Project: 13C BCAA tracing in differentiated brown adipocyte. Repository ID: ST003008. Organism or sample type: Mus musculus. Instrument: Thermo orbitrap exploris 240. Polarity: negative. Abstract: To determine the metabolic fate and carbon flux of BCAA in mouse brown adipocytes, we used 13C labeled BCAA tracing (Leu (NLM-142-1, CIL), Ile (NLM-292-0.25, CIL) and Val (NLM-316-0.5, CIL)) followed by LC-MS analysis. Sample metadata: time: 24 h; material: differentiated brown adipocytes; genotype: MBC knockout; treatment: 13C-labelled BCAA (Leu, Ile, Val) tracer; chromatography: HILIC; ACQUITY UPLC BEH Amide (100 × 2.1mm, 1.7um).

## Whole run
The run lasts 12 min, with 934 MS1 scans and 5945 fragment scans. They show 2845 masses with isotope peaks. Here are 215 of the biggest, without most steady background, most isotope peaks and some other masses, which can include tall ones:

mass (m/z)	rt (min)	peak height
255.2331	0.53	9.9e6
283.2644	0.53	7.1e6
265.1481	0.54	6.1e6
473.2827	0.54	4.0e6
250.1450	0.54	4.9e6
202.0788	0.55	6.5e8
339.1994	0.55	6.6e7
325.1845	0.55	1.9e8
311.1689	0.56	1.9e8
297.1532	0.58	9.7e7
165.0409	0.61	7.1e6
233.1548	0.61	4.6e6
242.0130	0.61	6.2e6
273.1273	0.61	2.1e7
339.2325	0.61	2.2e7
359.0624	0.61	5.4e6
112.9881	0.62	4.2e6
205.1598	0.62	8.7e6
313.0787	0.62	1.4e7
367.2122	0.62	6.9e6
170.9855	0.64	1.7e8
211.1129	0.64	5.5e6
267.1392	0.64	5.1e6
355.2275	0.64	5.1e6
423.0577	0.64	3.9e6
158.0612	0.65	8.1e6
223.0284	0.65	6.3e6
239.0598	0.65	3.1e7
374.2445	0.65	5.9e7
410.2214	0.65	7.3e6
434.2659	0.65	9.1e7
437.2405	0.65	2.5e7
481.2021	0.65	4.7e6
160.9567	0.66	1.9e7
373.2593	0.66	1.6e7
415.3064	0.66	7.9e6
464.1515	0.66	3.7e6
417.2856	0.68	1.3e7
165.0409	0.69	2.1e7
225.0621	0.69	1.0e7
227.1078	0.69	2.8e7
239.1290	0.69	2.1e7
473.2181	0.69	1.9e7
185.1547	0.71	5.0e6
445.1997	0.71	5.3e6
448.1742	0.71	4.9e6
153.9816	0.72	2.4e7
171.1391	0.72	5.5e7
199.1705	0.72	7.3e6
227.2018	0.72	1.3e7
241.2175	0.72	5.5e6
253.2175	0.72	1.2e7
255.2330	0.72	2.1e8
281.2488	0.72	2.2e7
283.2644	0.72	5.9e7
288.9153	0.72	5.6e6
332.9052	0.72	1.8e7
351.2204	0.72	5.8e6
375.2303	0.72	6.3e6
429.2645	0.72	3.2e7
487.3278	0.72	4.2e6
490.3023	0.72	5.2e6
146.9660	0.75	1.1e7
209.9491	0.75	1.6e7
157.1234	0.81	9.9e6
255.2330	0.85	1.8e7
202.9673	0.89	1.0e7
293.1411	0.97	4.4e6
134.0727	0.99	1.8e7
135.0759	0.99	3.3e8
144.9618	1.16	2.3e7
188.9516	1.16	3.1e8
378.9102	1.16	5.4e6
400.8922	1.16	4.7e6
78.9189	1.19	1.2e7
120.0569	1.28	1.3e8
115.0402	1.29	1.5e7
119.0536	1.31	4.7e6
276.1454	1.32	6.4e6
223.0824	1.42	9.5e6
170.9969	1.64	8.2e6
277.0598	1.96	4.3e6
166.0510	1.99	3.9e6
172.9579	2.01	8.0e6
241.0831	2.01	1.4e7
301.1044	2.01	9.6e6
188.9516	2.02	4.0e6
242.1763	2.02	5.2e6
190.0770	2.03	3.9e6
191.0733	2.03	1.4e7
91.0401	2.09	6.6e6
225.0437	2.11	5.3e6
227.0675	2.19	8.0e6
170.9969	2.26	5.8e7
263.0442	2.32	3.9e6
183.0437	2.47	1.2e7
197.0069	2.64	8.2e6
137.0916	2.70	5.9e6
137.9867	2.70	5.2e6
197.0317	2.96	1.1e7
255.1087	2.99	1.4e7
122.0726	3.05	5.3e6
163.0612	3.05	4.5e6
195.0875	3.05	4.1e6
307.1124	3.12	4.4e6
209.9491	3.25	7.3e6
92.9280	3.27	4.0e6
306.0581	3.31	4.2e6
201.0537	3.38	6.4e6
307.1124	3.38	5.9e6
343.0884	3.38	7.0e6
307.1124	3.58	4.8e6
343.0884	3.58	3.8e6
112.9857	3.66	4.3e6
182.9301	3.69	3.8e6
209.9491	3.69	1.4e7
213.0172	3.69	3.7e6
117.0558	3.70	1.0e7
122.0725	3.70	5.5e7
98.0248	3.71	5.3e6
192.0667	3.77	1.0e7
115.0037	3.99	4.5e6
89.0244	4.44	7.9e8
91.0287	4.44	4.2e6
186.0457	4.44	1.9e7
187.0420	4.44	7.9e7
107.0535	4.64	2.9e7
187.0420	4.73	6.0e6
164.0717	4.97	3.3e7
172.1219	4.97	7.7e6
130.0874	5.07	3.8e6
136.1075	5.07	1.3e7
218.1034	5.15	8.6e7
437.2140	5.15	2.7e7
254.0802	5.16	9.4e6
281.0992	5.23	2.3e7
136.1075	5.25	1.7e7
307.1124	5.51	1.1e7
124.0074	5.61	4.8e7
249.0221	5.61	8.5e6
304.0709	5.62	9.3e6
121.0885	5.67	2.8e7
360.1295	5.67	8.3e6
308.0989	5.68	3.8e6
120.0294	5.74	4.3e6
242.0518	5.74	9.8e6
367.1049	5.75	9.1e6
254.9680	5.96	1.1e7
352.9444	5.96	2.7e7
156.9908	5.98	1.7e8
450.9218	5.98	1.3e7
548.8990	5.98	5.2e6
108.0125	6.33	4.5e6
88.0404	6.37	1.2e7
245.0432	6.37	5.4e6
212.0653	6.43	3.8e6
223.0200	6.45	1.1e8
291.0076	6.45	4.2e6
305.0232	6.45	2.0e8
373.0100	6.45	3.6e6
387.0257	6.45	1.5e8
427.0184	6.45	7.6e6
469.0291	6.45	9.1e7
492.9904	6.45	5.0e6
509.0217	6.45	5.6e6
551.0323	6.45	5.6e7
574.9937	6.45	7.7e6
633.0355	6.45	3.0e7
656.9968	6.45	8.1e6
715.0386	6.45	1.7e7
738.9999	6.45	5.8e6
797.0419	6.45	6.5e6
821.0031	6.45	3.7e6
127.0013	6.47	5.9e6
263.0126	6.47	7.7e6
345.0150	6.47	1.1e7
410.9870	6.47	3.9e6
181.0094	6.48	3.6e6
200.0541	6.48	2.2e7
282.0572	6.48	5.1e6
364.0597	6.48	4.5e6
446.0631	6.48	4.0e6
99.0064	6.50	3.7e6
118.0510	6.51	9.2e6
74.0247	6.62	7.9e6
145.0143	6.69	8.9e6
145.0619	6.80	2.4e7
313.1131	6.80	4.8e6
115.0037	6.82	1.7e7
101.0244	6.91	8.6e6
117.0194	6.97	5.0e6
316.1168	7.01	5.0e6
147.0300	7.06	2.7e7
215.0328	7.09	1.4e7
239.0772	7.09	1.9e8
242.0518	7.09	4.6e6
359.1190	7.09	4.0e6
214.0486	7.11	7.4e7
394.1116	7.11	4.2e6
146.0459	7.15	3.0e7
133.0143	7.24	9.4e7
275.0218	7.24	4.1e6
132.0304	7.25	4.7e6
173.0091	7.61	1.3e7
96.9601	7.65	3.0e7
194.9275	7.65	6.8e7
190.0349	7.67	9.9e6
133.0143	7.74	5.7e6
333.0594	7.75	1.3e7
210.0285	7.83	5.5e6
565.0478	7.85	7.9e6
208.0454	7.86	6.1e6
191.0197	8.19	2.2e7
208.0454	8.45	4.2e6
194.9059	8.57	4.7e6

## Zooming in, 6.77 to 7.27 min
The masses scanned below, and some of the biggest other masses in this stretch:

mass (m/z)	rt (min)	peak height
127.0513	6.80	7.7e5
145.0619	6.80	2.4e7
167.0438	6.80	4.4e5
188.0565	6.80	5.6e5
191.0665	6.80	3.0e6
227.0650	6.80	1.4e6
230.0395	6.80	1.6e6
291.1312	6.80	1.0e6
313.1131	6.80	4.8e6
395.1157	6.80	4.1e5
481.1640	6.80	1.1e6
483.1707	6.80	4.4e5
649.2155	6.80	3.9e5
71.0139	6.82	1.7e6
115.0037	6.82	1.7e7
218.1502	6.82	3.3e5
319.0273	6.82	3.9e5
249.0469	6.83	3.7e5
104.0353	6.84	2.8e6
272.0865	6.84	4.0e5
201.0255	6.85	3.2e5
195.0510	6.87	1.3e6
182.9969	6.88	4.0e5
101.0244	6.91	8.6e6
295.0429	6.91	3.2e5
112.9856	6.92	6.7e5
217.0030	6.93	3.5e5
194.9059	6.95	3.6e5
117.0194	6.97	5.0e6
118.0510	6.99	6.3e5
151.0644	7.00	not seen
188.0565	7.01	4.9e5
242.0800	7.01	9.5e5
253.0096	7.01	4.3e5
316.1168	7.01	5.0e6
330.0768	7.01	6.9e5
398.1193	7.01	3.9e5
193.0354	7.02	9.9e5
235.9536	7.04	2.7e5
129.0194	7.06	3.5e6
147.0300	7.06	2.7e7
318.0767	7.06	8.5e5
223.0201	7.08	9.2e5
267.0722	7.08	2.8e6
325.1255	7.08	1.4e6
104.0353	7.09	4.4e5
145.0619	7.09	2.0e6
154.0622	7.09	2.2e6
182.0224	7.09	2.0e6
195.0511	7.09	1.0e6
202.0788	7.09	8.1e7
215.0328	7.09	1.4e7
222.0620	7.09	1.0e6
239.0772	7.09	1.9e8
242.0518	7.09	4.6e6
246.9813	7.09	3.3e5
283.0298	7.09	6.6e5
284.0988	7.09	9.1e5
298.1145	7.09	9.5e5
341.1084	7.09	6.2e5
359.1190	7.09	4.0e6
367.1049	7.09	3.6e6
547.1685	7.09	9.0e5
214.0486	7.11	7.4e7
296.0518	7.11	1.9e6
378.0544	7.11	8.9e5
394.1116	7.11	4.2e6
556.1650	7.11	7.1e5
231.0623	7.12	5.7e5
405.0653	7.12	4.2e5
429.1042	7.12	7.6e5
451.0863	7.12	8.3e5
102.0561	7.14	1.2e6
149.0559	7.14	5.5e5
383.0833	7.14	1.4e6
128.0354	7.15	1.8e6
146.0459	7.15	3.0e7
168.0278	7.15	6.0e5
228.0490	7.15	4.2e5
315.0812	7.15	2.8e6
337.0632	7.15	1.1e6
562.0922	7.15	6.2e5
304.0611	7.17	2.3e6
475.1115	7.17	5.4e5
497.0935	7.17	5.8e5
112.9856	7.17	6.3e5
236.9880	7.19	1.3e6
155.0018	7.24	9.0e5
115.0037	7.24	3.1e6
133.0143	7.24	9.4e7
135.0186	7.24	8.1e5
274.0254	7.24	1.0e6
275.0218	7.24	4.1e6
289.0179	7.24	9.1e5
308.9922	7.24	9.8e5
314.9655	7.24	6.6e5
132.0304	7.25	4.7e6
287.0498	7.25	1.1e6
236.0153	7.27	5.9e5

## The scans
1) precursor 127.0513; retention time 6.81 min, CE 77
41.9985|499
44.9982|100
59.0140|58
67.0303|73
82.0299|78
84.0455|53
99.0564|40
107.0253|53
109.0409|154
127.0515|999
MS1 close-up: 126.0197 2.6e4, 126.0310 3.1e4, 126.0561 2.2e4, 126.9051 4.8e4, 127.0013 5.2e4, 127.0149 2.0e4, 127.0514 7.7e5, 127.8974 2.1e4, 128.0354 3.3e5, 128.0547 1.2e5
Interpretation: Composition C5H7N2O2-; not identified further. Confidence 0.99.
Peak formulas, by exact mass:
41.9985: CNO-
44.9982: CHO2-
59.0140: C2H3O2-
67.0303: C3H3N2-
82.0299: C4H4NO-
84.0455: C4H6NO-
99.0564: C4H7N2O-
109.0409: C5H5N2O-
127.0515: C5H7N2O2- precursor

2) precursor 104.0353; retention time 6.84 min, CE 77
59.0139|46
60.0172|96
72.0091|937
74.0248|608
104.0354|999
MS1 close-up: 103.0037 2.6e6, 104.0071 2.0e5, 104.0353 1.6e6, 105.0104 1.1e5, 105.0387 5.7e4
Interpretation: Composition C3H6NO3-; not identified further. Confidence 1.00. Likely class: Carboxylic acids and derivatives.
Peak formulas, by exact mass:
59.0139: C2H3O2-
72.0091: C2H2NO2-
74.0248: C2H4NO2-
104.0354: C3H6NO3- precursor

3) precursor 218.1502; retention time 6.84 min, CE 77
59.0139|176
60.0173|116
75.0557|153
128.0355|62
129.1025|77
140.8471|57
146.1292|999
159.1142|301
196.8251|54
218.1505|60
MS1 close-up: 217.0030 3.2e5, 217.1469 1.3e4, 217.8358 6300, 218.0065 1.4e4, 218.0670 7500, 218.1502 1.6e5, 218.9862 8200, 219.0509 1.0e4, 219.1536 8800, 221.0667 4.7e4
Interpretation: By mass alone: 159.1142 C7H15N2O2-, 59.0139 C2H3O2-.

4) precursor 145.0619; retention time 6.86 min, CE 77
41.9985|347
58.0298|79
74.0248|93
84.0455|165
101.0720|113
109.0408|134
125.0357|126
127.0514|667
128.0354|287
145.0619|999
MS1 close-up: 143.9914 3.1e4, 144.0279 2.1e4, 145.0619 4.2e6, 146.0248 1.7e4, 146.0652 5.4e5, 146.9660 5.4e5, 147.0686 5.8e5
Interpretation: Neutral formula C5H10N2O3 ([M-H]-); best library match Glutamine, SMILES N=C(O)CCC(N)C(=O)O. The spectrum does not separate it from Ala-gly (CC(N)C(=O)NCC(=O)O). Compound class: Carboxylic acids and derivatives.
Peak formulas, by exact mass:
58.0298: C2H4NO-
74.0248: C2H4NO2-
84.0455: C4H6NO-
101.0720: C4H9N2O-
109.0408: C5H5N2O-
127.0514: C5H7N2O2-
128.0354: C5H6NO3-
145.0619: C5H9N2O3- precursor

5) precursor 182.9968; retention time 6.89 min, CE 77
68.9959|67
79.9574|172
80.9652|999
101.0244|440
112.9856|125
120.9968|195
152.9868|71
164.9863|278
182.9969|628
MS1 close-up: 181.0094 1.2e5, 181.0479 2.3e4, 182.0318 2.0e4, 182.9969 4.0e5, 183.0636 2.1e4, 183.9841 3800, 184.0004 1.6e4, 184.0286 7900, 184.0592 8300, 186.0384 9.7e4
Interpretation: Composition C4H7O6S-; not identified further. Confidence 1.00.
Peak formulas, by exact mass:
80.9652: HO3S-
101.0244: C4H5O3-
120.9968: C3H5O3S-
152.9868: C3H5O5S-
164.9863: C4H5O5S-
182.9969: C4H7O6S- precursor

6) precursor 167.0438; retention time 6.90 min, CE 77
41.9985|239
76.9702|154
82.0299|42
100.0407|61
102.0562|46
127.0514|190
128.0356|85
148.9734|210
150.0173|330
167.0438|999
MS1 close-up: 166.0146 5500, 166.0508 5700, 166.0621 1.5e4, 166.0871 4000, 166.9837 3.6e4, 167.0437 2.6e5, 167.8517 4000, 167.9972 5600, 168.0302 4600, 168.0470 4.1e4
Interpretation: Comes out with scan 4, and the two masses fit one molecule, C5H10N2O3, as [M-H]- there and [M+Na-2H]- here. That would make the ion C5H8N2NaO3-.
Peak formulas, by exact mass:
41.9985: CNO-
82.0299: C4H4NO-
100.0407: C4H6NO2-
102.0562: C4H8NO2-
127.0514: C5H7N2O2-
128.0356: C5H6NO3-
150.0173: C5H5NNaO3-
167.0438: C5H8N2NaO3- precursor

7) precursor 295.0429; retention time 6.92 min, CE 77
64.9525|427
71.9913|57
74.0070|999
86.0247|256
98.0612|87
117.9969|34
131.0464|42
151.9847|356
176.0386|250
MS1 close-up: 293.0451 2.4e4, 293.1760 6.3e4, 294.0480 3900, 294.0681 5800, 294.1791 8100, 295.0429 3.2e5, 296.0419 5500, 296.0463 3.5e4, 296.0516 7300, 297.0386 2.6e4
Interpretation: Likely formula C9H16N2O5S2 ([M-H]-, ion C9H15N2O5S2-). Confidence 0.99. Likely class: Carboxylic acids and derivatives.
Chance of each structure for C9H16N2O5S2 [M-H]-:
CCC(=O)NC(CSSCC(N)C(=O)O)C(=O)O (in silico), p=0.15
CC(=O)COC(=O)C(N)CSSCC(N)C(=O)O, p=0.06
other, p=0.79
Peak formulas, by exact mass:
64.9525: HS2-
71.9913: C2H2NS-
74.0070: C2H4NS-
86.0247: C3H4NO2-
98.0612: C5H8NO-
131.0464: C4H7N2O3-
151.9847: C3H6NO2S2-
176.0386: C6H10NO3S-

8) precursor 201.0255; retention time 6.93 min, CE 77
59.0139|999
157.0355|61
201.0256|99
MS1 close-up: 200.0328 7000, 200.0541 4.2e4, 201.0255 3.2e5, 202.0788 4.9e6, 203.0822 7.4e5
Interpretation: Tentative formulas, best first: C5H13O4S2-, score 0.12.

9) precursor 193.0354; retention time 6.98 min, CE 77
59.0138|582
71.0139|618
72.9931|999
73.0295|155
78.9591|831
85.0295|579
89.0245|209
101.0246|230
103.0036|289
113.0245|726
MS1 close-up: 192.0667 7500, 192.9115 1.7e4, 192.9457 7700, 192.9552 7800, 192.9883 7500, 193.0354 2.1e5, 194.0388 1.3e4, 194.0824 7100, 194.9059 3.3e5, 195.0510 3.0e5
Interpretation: Composition C6H9O7-; not identified further. Confidence 1.00. Likely class: Organooxygen compounds.
Peak formulas, by exact mass:
59.0138: C2H3O2-
71.0139: C3H3O2-
72.9931: C2HO3-
73.0295: C3H5O2-
85.0295: C4H5O2-
89.0245: C3H5O3-
101.0246: C4H5O3-
103.0036: C3H3O4-
113.0245: C5H5O3-

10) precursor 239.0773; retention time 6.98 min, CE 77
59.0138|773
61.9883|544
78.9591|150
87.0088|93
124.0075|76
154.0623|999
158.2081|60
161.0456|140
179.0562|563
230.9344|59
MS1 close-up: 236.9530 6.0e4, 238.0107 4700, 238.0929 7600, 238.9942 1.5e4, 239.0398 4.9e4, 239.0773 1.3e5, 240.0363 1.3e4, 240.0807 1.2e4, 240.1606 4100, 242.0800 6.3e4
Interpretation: Composition C8H15O8-; not identified further.

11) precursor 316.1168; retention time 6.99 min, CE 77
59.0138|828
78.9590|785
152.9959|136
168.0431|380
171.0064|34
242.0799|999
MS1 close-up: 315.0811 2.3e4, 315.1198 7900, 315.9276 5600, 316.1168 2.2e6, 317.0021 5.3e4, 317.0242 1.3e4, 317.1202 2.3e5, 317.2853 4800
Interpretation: Composition C10H23NO8P-; not identified further. Confidence 1.00. Likely class: Glycerophospholipids.
Peak formulas, by exact mass:
59.0138: C2H3O2-
78.9590: O3P-
152.9959: C3H6O5P-
168.0431: C4H11NO4P-
242.0799: C7H17NO6P-

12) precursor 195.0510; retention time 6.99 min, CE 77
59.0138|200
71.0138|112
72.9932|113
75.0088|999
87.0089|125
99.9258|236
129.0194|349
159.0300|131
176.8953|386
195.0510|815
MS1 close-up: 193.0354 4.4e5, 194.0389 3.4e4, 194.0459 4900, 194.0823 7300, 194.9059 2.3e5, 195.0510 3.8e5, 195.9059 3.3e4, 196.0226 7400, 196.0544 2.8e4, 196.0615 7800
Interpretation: [M-H]- of C6H12O7; probably Gluconic acid, O=C(O)C(O)C(O)C(O)C(O)CO or a near isomer. Confidence 0.88. Likely class: Organooxygen compounds.
Peak formulas, by exact mass:
59.0138: C2H3O2-
71.0138: C3H3O2-
72.9932: C2HO3-
75.0088: C2H3O3-
87.0089: C3H3O3-
129.0194: C5H5O4-
159.0300: C6H7O5-
195.0510: C6H11O7- precursor

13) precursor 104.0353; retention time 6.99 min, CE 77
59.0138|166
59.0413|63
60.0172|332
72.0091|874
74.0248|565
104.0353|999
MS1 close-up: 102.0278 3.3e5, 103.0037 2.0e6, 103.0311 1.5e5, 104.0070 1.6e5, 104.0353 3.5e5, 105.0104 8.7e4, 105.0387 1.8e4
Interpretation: Likely SERINE, NC(CO)C(=O)O (C3H7NO3, [M-H]-). Confidence 0.88. Likely class: Carboxylic acids and derivatives.
Chance of each structure for C3H7NO3 [M-H]-:
SERINE, NC(CO)C(=O)O, p=0.88
other, p=0.12
Peak formulas, by exact mass:
59.0138: C2H3O2- acetate or sugar cross-ring ion
72.0091: C2H2NO2-
74.0248: C2H4NO2- glycinate
104.0353: C3H6NO3- precursor

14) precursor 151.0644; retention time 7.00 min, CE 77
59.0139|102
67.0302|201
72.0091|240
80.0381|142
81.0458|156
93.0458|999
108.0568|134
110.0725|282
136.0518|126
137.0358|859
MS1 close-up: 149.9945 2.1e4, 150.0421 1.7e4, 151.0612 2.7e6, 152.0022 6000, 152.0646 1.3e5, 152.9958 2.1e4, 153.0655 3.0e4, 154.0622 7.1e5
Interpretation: By mass alone: 108.0568 C5H6N3-, 93.0458 C5H5N2-, 81.0458 C4H5N2-, 72.0091 C2H2NO2-, 67.0302 C3H3N2-.

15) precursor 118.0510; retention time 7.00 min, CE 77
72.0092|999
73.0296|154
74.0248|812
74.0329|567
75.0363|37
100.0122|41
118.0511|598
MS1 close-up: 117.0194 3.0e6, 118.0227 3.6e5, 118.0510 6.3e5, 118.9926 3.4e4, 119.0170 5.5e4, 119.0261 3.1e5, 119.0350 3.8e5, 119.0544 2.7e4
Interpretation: Likely threonine, CC(O)C(N)C(=O)O (C4H9NO3, [M-H]-). Confidence 0.86.
Chance of each structure for C4H9NO3 [M-H]-:
threonine, CC(O)C(N)C(=O)O, p=0.86
2,3-dihydroxybutanamide, CC(O)C(O)C(N)=O, p=0.06
other, p=0.08
Peak formulas, by exact mass:
72.0092: C2H2NO2-
73.0296: C3H5O2-
74.0248: C2H4NO2- glycinate
118.0511: C4H8NO3- precursor

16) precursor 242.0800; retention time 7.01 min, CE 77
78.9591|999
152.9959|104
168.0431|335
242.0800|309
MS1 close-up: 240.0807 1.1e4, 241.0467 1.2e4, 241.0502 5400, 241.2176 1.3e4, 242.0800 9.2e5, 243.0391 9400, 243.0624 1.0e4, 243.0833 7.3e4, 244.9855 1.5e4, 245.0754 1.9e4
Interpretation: Comes out with scan 11, whose fragments include this mass, so it may be a piece formed before the scan. From this scan alone: Composition C7H17NO6P-; not identified further. Confidence 1.00.
Peak formulas, by exact mass:
78.9591: O3P-
152.9959: C3H6O5P-
168.0431: C4H11NO4P-
242.0800: C7H17NO6P- precursor

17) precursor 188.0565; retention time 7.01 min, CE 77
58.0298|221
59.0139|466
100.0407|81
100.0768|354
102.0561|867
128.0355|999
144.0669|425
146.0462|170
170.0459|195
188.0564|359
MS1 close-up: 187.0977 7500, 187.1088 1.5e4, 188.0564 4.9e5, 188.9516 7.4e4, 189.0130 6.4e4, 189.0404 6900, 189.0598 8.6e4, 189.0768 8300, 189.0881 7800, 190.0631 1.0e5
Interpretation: N-acetyl-dl-glutamic acid, C7H11NO5, [M-H]-, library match (level 2). SMILES CC(O)=NC(CCC(=O)O)C(=O)O. Belongs to Carboxylic acids and derivatives.
Peak formulas, by exact mass:
58.0298: C2H4NO-
59.0139: C2H3O2- acetate or sugar cross-ring ion
100.0407: C4H6NO2-
100.0768: C5H10NO-
102.0561: C4H8NO2-
128.0355: C5H6NO3- (piece *CC(N=C(C)O)C(=O)O)
144.0669: C6H10NO3-
146.0462: C5H8NO4-
170.0459: C7H8NO4-
188.0564: C7H10NO5- precursor

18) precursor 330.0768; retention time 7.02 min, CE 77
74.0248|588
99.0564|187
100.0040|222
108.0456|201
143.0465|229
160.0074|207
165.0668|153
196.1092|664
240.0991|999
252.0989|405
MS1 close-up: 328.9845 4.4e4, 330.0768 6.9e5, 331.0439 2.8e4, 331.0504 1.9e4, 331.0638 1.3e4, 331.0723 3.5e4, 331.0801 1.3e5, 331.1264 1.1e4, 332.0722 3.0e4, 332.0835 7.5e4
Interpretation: Likely formula C12H17N3O6S ([M-H]-, ion C12H16N3O6S-). Confidence 0.98. Likely class: Carboxylic acids and derivatives.
Peak formulas, by exact mass:
74.0248: C2H4NO2-
99.0564: C4H7N2O-
100.0040: C3H2NO3-
108.0456: C6H6NO-
143.0465: C5H7N2O3-
160.0074: C5H6NO3S-
165.0668: C8H9N2O2-
196.1092: C9H14N3O2-
240.0991: C10H14N3O4-
252.0989: C11H14N3O4-

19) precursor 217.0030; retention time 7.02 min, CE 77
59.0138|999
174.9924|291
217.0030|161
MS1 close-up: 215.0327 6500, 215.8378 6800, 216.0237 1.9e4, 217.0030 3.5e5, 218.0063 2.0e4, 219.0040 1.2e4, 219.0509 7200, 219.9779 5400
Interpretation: Tentative formulas, best first: C4H11O6P2-, score 0.18. Neutral losses: C2H2O to 174.9924. By mass alone: 59.0138 C2H3O2-.

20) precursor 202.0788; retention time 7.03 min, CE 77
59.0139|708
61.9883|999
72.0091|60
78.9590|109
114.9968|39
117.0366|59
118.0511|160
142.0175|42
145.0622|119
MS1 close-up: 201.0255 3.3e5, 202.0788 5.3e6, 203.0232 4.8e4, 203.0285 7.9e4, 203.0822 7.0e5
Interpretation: Not annotated.

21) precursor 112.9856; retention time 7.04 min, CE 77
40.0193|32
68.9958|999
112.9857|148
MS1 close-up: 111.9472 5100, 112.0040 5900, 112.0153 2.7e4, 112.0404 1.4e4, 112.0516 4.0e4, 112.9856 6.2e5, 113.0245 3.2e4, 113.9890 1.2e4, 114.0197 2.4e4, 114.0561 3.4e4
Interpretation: Likely Trifluoroacetic acid, O=C(O)C(F)(F)F (C2HF3O2, [M-H]-). Confidence 0.82. Likely class: Carboxylic acids and derivatives.
Chance of each structure for C2HF3O2 [M-H]-:
Trifluoroacetic acid, O=C(O)C(F)(F)F, p=0.82
other, p=0.18
Peak formulas, by exact mass:
68.9958: CF3-
112.9857: C2F3O2- precursor

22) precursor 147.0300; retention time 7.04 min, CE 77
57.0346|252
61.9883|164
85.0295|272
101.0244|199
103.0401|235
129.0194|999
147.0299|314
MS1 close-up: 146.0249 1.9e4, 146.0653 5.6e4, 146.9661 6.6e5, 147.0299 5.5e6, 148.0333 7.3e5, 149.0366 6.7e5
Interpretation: Putatively 2-Hydroxyglutaric acid (C5H8O5, [M-H]-): C(O)(CCC(=O)O)C(=O)O Ambiguous: 3-Hydroxyglutaric acid (O=C(O)CC(O)CC(=O)O) fits too. Class: Hydroxy acids and derivatives.
Peak formulas, by exact mass:
57.0346: C3H5O-
85.0295: C4H5O2-
101.0244: C4H5O3-
103.0401: C4H7O3-
129.0194: C5H5O4-
147.0299: C5H7O5- precursor

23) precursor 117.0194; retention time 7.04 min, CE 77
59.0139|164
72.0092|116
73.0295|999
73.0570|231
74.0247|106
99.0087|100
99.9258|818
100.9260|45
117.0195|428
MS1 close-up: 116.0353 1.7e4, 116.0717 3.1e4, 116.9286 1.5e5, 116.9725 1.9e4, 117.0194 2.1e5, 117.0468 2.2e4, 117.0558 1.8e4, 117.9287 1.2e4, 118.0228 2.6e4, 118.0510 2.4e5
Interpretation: Composition C4H5O4-; not identified further. The spectrum may be mixed.

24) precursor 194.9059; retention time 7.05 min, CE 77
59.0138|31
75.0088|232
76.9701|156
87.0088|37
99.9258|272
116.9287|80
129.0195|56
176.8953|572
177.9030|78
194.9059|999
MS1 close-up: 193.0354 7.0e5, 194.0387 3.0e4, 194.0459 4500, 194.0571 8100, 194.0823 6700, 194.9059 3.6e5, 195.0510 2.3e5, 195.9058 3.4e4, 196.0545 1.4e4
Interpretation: Reads as inorganic or metal-containing ion. Confidence 0.80.

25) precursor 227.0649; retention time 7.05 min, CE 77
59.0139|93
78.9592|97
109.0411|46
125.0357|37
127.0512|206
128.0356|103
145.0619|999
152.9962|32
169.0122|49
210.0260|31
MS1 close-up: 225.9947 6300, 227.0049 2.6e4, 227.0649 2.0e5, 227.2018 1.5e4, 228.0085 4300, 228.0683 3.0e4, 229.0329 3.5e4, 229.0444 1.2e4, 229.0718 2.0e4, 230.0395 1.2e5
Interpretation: Appears at about the same time as scan 4, and the two masses fit one molecule, C5H10N2O3, as [M-H]- there and [M-H+CH3COONa]- here. From this scan alone: By mass alone: 145.0619 C5H9N2O3-, 128.0356 C5H6NO3-, 127.0512 C5H7N2O2-, 59.0139 C2H3O2-.

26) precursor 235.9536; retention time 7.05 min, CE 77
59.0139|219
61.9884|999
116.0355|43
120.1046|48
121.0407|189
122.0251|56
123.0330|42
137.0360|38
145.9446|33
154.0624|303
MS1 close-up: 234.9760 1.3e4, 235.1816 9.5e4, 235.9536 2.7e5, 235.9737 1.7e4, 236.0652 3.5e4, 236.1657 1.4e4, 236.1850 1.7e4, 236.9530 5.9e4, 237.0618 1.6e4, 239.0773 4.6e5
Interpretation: Unassigned.

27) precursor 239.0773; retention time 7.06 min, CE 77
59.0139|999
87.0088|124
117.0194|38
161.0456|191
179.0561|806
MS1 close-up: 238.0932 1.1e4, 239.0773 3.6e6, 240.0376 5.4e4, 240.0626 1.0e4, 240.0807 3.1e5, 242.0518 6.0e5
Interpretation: Composition C8H15O8-; not identified further. Confidence 1.00. Likely class: Organooxygen compounds.
Peak formulas, by exact mass:
59.0139: C2H3O2-
87.0088: C3H3O3-
161.0456: C6H9O5-
179.0561: C6H11O6-

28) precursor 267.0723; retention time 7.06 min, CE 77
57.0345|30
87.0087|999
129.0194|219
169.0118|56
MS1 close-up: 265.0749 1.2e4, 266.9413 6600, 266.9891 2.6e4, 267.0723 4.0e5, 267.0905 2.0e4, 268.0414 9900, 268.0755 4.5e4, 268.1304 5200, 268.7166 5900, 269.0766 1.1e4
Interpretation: Composition C9H15O9-; not identified further. Confidence 1.00.
Peak formulas, by exact mass:
87.0087: C3H3O3-
129.0194: C5H5O4-

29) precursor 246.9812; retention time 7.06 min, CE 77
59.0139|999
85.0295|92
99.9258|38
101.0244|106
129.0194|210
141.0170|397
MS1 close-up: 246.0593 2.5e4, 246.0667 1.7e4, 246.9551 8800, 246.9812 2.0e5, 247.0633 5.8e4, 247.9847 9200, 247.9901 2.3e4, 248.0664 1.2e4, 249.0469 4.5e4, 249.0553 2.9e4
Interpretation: No annotation.

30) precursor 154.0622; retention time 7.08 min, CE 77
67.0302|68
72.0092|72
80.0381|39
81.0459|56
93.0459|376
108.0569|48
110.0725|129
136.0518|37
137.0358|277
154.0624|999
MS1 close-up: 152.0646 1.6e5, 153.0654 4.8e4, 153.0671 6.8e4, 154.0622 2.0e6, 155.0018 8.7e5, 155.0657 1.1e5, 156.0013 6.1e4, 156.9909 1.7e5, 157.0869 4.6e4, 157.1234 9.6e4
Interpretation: Neutral formula C6H9N3O2 ([M-H]-); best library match histidine, SMILES NC(Cc1cnc[nH]1)C(=O)O. Class: Organic acids and derivatives > Carboxylic acids and derivatives.
Peak formulas, by exact mass:
67.0302: C3H3N2-
72.0092: C2H2NO2-
80.0381: C4H4N2-•
81.0459: C4H5N2- (piece *Cc1cnc[nH]1)
93.0459: C5H5N2-
108.0569: C5H6N3-
110.0725: C5H8N3-
136.0518: C6H6N3O-
137.0358: C6H5N2O2-
154.0624: C6H8N3O2- precursor

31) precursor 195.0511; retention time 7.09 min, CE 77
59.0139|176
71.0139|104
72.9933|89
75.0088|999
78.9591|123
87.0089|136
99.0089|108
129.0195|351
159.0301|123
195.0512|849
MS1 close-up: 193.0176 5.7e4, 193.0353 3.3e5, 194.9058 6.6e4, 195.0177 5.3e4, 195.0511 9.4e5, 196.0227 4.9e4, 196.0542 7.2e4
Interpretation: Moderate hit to Gluconic acid, O=C(O)C(O)C(O)C(O)C(O)CO; C6H12O7 as [M-H]-. The formula is firmer than the structure. Compound class: Organic oxygen compounds > Organooxygen compounds.
Peak formulas, by exact mass:
59.0139: C2H3O2-
71.0139: C3H3O2-
72.9933: C2HO3-
75.0088: C2H3O3-
87.0089: C3H3O3-
99.0089: C4H3O3-
129.0195: C5H5O4-
159.0301: C6H7O5-
195.0512: C6H11O7- precursor

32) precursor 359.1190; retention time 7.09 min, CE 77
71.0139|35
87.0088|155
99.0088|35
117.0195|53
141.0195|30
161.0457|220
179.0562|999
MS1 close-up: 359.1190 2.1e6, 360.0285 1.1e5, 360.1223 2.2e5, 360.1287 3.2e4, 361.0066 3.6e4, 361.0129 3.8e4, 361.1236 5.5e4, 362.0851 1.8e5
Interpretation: Appears at about the same time as scan 10, and the two masses fit one molecule, C6H12O6, as [M+CH3COO]- there and [2M-H]- here. That would make the ion C12H23O12-.
Peak formulas, by exact mass:
87.0088: C3H3O3-
117.0195: C4H5O4-
161.0457: C6H9O5-
179.0562: C6H11O6-

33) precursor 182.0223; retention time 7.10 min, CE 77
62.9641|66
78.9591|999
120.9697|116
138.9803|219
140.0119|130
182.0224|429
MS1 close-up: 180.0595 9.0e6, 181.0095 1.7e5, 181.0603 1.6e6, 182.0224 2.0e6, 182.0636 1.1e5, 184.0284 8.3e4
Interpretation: Likely formula C4H10NO5P ([M-H]-, ion C4H9NO5P-). Confidence 0.99.
Chance of each structure for C4H10NO5P [M-H]-:
2-aminoethyl 2-oxoethyl hydrogen phosphate, NCCOP(=O)(O)OCC=O, p=0.43
CC(=O)OP(=O)(O)OCCN (in silico), p=0.09
other, p=0.48
Peak formulas, by exact mass:
78.9591: O3P-
120.9697: C2H2O4P-
138.9803: C2H4O5P-
140.0119: C2H7NO4P-
182.0224: C4H9NO5P- precursor

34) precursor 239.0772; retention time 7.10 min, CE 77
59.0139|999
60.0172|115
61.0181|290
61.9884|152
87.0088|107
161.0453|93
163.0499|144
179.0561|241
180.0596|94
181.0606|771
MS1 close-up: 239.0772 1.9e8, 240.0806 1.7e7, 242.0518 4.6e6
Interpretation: Composition C8H15O8-; not identified further. Much of the strong signal is not assigned to this ion.

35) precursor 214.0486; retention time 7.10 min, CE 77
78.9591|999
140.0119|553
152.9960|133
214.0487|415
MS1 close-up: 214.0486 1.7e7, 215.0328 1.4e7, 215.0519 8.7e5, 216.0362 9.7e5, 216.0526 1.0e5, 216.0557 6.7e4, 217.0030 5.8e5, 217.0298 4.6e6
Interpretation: Composition C5H13NO6P-; not identified further. Confidence 1.00. Likely class: Glycerophospholipids.
Peak formulas, by exact mass:
78.9591: O3P-
140.0119: C2H7NO4P-
152.9960: C3H6O5P-
214.0487: C5H13NO6P- precursor

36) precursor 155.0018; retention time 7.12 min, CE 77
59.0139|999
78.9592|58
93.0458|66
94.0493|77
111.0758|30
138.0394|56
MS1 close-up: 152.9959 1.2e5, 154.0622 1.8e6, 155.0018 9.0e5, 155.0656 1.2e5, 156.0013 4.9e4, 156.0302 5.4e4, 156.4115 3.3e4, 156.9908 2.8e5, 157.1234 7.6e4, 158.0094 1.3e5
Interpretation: Reads as inorganic or metal-containing ion. This scan alone may not settle the call. Confidence 0.78.

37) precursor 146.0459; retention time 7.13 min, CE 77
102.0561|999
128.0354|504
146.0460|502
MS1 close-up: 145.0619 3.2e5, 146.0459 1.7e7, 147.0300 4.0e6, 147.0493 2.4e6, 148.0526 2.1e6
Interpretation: Composition C5H8NO4-; not identified further. Confidence 1.00. Likely class: Carboxylic acids and derivatives. Possibly formed in the source.
Peak formulas, by exact mass:
102.0561: C4H8NO2-
128.0354: C5H6NO3-
146.0460: C5H8NO4- precursor

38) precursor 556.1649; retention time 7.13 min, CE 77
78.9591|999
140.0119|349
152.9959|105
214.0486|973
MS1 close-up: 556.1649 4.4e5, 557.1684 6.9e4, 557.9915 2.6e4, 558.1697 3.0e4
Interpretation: The ion is best explained as C17H35NO17P-.
Peak formulas, by exact mass:
78.9591: O3P-
140.0119: C2H7NO4P-
152.9959: C3H6O5P-
214.0486: C5H13NO6P-

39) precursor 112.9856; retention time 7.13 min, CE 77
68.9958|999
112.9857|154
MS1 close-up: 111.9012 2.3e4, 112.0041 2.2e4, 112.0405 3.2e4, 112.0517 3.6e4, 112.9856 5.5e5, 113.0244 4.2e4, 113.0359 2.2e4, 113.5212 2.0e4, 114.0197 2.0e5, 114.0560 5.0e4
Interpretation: Likely Trifluoroacetic acid, O=C(O)C(F)(F)F (C2HF3O2, [M-H]-). Confidence 0.82. Likely class: Carboxylic acids and derivatives.
Chance of each structure for C2HF3O2 [M-H]-:
Trifluoroacetic acid, O=C(O)C(F)(F)F, p=0.82
other, p=0.18
Peak formulas, by exact mass:
68.9958: CF3-
112.9857: C2F3O2- precursor

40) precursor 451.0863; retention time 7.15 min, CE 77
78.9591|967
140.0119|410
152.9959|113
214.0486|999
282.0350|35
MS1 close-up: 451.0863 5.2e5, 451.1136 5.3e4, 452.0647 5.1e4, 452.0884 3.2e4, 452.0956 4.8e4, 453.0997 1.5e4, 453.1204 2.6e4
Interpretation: Appears at about the same time as scan 35, and the two masses fit one molecule, C5H14NO6P, as [M-H]- there and [2M+Na-2H]- here. So this ion is probably C10H26N2NaO12P2-.
Peak formulas, by exact mass:
78.9591: O3P-

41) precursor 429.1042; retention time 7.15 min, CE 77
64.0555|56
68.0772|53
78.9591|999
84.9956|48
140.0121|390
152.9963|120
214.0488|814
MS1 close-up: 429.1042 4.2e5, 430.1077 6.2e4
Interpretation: Comes out with scan 35, and the two masses fit one molecule, C5H14NO6P, as [M-H]- there and [2M-H]- here. The ion is then C10H27N2O12P2-.
Peak formulas, by exact mass:
78.9591: O3P-
140.0121: C2H7NO4P-
152.9963: C3H6O5P-
214.0488: C5H13NO6P-

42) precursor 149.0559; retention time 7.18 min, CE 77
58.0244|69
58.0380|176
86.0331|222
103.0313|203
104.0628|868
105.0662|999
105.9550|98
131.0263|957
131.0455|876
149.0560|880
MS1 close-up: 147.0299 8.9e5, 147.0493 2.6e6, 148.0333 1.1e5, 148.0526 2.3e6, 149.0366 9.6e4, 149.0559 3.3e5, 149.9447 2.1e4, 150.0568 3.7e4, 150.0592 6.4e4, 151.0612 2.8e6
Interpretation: Neutral losses: H2O to 131.0455, CO2 to 105.0662.

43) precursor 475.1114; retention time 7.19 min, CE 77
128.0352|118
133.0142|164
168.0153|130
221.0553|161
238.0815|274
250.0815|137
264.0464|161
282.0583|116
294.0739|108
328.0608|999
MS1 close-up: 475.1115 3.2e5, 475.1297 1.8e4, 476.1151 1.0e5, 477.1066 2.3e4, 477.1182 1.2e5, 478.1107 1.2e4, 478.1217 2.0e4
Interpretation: Tentative formulas, best first: C20H19N4O10-, score 0.11. By mass alone: 128.0352 C5H6NO3-.

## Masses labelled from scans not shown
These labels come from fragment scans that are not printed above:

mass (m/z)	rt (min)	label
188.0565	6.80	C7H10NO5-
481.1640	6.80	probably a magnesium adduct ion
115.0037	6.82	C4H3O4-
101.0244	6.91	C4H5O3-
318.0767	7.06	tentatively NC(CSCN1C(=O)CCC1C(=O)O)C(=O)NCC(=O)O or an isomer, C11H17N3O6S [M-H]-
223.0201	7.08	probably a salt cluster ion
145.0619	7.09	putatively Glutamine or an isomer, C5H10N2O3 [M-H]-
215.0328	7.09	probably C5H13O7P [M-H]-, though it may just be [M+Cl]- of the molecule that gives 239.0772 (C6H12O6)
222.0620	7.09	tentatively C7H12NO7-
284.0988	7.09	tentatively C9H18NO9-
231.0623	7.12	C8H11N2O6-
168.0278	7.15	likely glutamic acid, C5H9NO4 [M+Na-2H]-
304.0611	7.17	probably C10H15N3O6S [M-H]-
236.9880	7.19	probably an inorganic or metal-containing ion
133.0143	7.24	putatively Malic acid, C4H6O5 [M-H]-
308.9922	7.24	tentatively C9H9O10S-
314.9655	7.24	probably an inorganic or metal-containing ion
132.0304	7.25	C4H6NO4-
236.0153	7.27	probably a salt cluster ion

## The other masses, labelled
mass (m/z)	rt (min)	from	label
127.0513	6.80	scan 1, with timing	probably [M-H-H2O]- of the molecule that gives 145.0619 (putatively Glutamine or an isomer)
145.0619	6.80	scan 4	putatively Glutamine or an isomer, C5H10N2O3 [M-H]-
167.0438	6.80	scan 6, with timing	probably [M+Na-2H]- of the molecule that gives 145.0619 (putatively Glutamine or an isomer)
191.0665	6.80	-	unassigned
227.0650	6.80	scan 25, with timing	probably [M-H+CH3COONa]- of the molecule that gives 145.0619 (putatively Glutamine or an isomer)
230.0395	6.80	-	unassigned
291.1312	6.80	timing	probably [2M-H]- of the molecule that gives 145.0619 (putatively Glutamine or an isomer)
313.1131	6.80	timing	probably [2M+Na-2H]- of the molecule that gives 145.0619 (putatively Glutamine or an isomer)
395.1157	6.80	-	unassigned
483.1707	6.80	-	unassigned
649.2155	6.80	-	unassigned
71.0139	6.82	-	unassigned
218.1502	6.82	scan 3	unassigned
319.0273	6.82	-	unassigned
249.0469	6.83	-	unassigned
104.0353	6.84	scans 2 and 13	likely SERINE, C3H7NO3 [M-H]-
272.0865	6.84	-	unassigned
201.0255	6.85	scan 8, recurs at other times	unassigned (perhaps background, or a peak's tail)
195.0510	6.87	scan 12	likely Gluconic acid or an isomer, C6H12O7 [M-H]-
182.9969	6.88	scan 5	C4H7O6S-
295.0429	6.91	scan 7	probably C9H16N2O5S2 [M-H]-
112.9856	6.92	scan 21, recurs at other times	likely Trifluoroacetic acid, C2HF3O2 [M-H]-, usually a lab contaminant (perhaps background, or a peak's tail)
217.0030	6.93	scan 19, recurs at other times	unassigned (perhaps background, or a peak's tail)
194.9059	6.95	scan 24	probably an inorganic or metal-containing ion
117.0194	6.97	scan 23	probably C4H5O4- (the spectrum may be mixed)
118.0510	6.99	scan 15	likely threonine, C4H9NO3 [M-H]-
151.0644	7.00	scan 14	unassigned
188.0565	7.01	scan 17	putatively N-acetyl-dl-glutamic acid, C7H11NO5 [M-H]-
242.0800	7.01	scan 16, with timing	C7H17NO6P-, probably an in-source fragment of the molecule that gives 316.1168 (C10H23NO8P-)
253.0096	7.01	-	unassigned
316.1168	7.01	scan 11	C10H23NO8P-
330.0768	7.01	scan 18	probably C12H17N3O6S [M-H]-
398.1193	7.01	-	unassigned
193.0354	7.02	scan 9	C6H9O7-
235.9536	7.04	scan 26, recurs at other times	unassigned (perhaps background, or a peak's tail)
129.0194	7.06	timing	probably [M-H-H2O]- of the molecule that gives 147.0300 (putatively 2-Hydroxyglutaric acid or an isomer)
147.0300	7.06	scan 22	putatively 2-Hydroxyglutaric acid or an isomer, C5H8O5 [M-H]-
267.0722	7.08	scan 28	C9H15O9-
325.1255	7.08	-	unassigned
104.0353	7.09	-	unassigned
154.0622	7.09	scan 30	putatively histidine, C6H9N3O2 [M-H]-
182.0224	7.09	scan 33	probably C4H10NO5P [M-H]-
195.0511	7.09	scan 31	tentatively Gluconic acid or an isomer, C6H12O7 [M-H]-
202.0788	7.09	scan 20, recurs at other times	unassigned (perhaps background, or a peak's tail)
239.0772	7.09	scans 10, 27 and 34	probably C8H15O8-, which with 242.0518 and 359.1190 fits [M+CH3COO]- of C6H12O6
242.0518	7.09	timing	probably [M+NO3]- of the molecule that gives 239.0772 (C6H12O6)
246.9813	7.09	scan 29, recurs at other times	unassigned (perhaps background, or a peak's tail)
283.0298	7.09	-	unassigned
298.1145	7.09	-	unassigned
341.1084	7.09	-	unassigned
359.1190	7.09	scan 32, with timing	probably [2M-H]- of the molecule that gives 239.0772 (C6H12O6)
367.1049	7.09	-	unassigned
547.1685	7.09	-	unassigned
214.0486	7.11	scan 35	C5H13NO6P-, which with 296.0518, 429.1042 and 451.0863 fits [M-H]- of C5H14NO6P
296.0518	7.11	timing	probably [M-H+CH3COONa]- of the molecule that gives 214.0486 (C5H14NO6P)
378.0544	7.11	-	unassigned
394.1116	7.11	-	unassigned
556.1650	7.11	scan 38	C17H35NO17P-
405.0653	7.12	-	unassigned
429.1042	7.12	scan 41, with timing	probably [2M-H]- of the molecule that gives 214.0486 (C5H14NO6P)
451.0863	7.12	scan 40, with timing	probably [2M+Na-2H]- of the molecule that gives 214.0486 (C5H14NO6P)
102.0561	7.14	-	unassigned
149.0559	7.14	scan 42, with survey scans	probably an isotope peak of 148.0526
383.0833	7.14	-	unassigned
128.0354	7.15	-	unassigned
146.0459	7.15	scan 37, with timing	probably [M-H]- of the molecule that gives 168.0278 (likely glutamic acid)
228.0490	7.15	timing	probably [M-H+CH3COONa]- of the molecule that gives 168.0278 (likely glutamic acid)
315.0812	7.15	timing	probably [2M+Na-2H]- of the molecule that gives 168.0278 (likely glutamic acid)
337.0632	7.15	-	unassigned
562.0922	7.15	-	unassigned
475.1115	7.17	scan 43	unassigned
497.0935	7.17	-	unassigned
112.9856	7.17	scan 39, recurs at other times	likely Trifluoroacetic acid, C2HF3O2 [M-H]-, usually a lab contaminant (perhaps background, or a peak's tail)
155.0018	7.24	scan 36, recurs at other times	probably an inorganic or metal-containing ion (perhaps background, or a peak's tail)
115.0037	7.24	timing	probably [M-H-H2O]- of the molecule that gives 133.0143 (putatively Malic acid)
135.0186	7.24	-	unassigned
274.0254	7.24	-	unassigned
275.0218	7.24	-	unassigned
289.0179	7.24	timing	probably [2M+Na-2H]- of the molecule that gives 133.0143 (putatively Malic acid)
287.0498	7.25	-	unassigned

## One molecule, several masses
- At 6.80 min, 6 masses probably come from one molecule, putatively Glutamine or an isomer (C5H10N2O3): 145.0619 [M-H]-, 167.0438 [M+Na-2H]-, 227.0650 [M-H+CH3COONa]-, 127.0513 [M-H-H2O]-, 291.1312 [2M-H]- and 313.1131 [2M+Na-2H]-.
- At 7.06 min, 2 masses probably come from one molecule, putatively 2-Hydroxyglutaric acid or an isomer (C5H8O5): 147.0300 [M-H]- and 129.0194 [M-H-H2O]-.
- At 7.09 min, 3 masses probably come from one molecule, C6H12O6: 239.0772 [M+CH3COO]-, 242.0518 [M+NO3]- and 359.1190 [2M-H]-.
- At 7.11 min, 4 masses probably come from one molecule, C5H14NO6P: 214.0486 [M-H]-, 296.0518 [M-H+CH3COONa]-, 429.1042 [2M-H]- and 451.0863 [2M+Na-2H]-.
- At 7.15 min, 4 masses probably come from one molecule, likely glutamic acid (C5H9NO4): 168.0278 [M+Na-2H]-, 146.0459 [M-H]-, 228.0490 [M-H+CH3COONa]- and 315.0812 [2M+Na-2H]-.
- At 7.24 min, 3 masses probably come from one molecule, putatively Malic acid (C4H6O5): 133.0143 [M-H]-, 115.0037 [M-H-H2O]- and 289.0179 [2M+Na-2H]-.